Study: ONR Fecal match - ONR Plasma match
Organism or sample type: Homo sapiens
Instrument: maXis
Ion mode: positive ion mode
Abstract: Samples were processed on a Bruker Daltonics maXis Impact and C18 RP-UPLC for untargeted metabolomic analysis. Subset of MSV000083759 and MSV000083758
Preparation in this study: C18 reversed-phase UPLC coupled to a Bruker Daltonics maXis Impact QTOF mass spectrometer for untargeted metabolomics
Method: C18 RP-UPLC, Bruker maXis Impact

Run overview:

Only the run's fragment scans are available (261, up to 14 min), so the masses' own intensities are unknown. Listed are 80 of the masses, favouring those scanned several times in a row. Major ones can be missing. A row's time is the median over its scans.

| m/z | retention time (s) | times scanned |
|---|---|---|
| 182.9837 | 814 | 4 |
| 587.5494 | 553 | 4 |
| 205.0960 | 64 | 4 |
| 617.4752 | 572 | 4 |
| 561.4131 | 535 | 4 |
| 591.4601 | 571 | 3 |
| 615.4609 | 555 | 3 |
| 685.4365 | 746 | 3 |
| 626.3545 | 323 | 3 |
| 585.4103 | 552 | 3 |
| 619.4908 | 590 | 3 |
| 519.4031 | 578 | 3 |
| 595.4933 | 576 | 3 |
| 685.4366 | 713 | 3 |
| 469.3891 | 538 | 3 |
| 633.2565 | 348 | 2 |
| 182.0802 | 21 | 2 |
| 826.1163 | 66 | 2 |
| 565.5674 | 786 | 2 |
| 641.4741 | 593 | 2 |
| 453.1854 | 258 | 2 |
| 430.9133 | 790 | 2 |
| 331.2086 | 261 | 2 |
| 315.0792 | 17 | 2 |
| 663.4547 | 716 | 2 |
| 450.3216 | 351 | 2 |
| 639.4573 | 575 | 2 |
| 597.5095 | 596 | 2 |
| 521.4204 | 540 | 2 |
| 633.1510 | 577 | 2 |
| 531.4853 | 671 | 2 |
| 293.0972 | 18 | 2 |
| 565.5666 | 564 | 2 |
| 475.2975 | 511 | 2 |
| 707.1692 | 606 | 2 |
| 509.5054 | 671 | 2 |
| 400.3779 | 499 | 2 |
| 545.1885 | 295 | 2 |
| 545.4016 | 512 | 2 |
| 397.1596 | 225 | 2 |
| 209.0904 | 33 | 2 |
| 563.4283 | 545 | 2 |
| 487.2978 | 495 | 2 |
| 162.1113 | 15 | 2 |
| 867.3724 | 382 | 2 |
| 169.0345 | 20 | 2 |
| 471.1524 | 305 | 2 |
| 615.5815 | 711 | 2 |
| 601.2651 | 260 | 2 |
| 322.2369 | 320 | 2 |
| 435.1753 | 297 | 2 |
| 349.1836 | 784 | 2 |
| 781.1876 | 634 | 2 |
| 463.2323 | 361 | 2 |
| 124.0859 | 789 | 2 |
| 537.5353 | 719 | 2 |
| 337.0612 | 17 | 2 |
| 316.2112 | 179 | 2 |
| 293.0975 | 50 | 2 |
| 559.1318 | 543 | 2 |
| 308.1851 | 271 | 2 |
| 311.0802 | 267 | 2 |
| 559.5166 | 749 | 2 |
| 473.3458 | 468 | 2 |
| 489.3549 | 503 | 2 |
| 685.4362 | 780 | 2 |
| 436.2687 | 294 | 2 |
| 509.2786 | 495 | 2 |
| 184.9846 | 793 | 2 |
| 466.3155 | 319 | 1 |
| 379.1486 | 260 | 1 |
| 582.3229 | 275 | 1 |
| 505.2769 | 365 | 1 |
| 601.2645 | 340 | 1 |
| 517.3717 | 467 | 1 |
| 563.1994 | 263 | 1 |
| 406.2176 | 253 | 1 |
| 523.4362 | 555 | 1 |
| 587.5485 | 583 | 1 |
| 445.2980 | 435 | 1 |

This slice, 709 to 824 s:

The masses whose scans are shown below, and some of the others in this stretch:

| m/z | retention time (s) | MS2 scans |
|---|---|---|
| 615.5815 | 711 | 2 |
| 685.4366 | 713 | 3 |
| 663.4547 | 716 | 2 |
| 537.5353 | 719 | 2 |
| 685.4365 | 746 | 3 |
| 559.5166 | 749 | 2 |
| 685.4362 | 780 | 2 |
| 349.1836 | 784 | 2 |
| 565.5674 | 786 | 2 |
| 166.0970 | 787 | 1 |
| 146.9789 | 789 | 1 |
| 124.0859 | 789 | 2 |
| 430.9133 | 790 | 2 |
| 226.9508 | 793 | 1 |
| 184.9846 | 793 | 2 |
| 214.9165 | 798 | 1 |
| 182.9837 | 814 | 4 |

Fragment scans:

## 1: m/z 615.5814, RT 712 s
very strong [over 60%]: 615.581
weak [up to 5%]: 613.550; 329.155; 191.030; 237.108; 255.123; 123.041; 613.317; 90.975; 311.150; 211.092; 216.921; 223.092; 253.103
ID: Tentative composition C38H76N2NaO2+. Another ion of the same compound would help confirm this.

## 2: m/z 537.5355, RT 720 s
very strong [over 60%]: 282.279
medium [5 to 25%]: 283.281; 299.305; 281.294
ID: Tentatively N-[2-(hexadecanoylamino)ethyl]hexadecanamide, CCCCCCCCCCCCCCCC(=O)NCCNC(=O)CCCCCCCCCCCCCCC or a related isomer (C34H68N2O2, [M+H]+). (p = 0.68). Class: Fatty Acyls.
Peaks:
- 299.305 = C18H39N2O+
- 282.279 = C18H36NO+
- 281.294 = C18H37N2+

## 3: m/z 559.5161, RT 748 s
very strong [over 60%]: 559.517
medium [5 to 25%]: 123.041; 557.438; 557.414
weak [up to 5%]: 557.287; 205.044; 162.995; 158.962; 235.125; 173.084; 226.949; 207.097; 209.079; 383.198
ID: Reads as inorganic or metal-containing ion. This scan alone may not settle the call. (p = 0.77)

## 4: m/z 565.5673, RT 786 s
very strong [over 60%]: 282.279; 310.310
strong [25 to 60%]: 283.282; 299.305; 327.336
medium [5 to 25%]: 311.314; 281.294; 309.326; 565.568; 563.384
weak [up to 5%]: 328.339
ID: Tentatively N-[2-(hexadecanoylamino)ethyl]octadecanamide, CCCCCCCCCCCCCCCCCC(=O)NCCNC(=O)CCCCCCCCCCCCCCC or a related isomer (C36H72N2O2, [M+H]+). (p = 0.52). Class: Fatty Acyls.
Chance of each structure for C36H72N2O2 [M+H]+:
- N-[2-(hexadecanoylamino)ethyl]octadecanamide, CCCCCCCCCCCCCCCCCC(=O)NCCNC(=O)CCCCCCCCCCCCCCC, p=42%
- none of these, p=58%
Peaks:
- 565.568 = precursor
- 327.336 = C20H43N2O+
- 310.310 = C20H40NO+
- 309.326 = C20H41N2+
- 299.305 = C18H39N2O+
- 282.279 = C18H36NO+
- 281.294 = C18H37N2+

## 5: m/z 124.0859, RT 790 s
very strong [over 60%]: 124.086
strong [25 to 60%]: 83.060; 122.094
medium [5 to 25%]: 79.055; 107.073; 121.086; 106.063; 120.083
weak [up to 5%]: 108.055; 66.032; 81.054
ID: Tentative composition C6H10N3+.

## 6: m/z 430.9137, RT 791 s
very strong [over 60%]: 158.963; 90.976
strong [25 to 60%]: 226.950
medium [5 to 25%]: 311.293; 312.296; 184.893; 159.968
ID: Reads as salt cluster ion. (p = 0.80)

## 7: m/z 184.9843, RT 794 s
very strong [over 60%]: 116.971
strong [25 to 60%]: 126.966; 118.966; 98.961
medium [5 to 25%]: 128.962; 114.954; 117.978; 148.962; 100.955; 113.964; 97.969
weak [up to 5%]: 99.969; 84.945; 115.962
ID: Reads as inorganic or metal-containing ion. (p = 0.80)

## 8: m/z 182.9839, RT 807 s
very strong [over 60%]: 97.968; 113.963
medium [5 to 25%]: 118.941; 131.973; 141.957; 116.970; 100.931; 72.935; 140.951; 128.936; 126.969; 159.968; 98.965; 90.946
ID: Reads as inorganic or metal-containing ion. (p = 0.80)

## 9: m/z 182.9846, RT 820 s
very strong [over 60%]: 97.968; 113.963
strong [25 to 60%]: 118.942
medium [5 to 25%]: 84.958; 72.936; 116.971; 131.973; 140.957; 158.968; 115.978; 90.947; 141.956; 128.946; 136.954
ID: Reads as inorganic or metal-containing ion. (p = 0.80)

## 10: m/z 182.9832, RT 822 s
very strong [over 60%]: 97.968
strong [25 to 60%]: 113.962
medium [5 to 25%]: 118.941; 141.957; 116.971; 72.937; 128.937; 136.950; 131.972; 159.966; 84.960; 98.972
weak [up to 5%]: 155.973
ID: Reads as inorganic or metal-containing ion. (p = 0.80)

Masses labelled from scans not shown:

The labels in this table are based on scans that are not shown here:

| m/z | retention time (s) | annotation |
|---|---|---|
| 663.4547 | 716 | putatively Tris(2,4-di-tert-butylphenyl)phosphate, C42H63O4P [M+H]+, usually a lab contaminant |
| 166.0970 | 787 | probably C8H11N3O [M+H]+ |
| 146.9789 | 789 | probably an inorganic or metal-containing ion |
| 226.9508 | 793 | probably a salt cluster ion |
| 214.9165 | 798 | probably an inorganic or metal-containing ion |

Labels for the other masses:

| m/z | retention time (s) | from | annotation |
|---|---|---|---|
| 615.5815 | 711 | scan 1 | tentatively C38H76N2NaO2+ |
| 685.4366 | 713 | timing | probably [M+Na]+ of the molecule that gives 663.4547 (putatively Tris(2,4-di-tert-butylphenyl)phosphate), usually a lab contaminant |
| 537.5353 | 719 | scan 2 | tentatively N-[2-(hexadecanoylamino)ethyl]hexadecanamide or an isomer, C34H68N2O2 [M+H]+, usually a lab contaminant |
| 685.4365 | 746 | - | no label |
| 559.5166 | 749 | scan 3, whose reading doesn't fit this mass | no label |
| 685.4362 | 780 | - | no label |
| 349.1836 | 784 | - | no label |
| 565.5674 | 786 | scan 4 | tentatively N-[2-(hexadecanoylamino)ethyl]octadecanamide or an isomer, C36H72N2O2 [M+H]+, usually a lab contaminant |
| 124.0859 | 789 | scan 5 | tentatively C6H10N3+ |
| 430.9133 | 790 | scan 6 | probably a salt cluster ion |
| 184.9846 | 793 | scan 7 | probably an inorganic or metal-containing ion |
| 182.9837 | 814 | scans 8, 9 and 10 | probably an inorganic or metal-containing ion |

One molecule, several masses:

- At 716 s, 2 masses probably come from one molecule, putatively Tris(2,4-di-tert-butylphenyl)phosphate (C42H63O4P), usually a lab contaminant: 663.4547 [M+H]+ and 685.4366 [M+Na]+.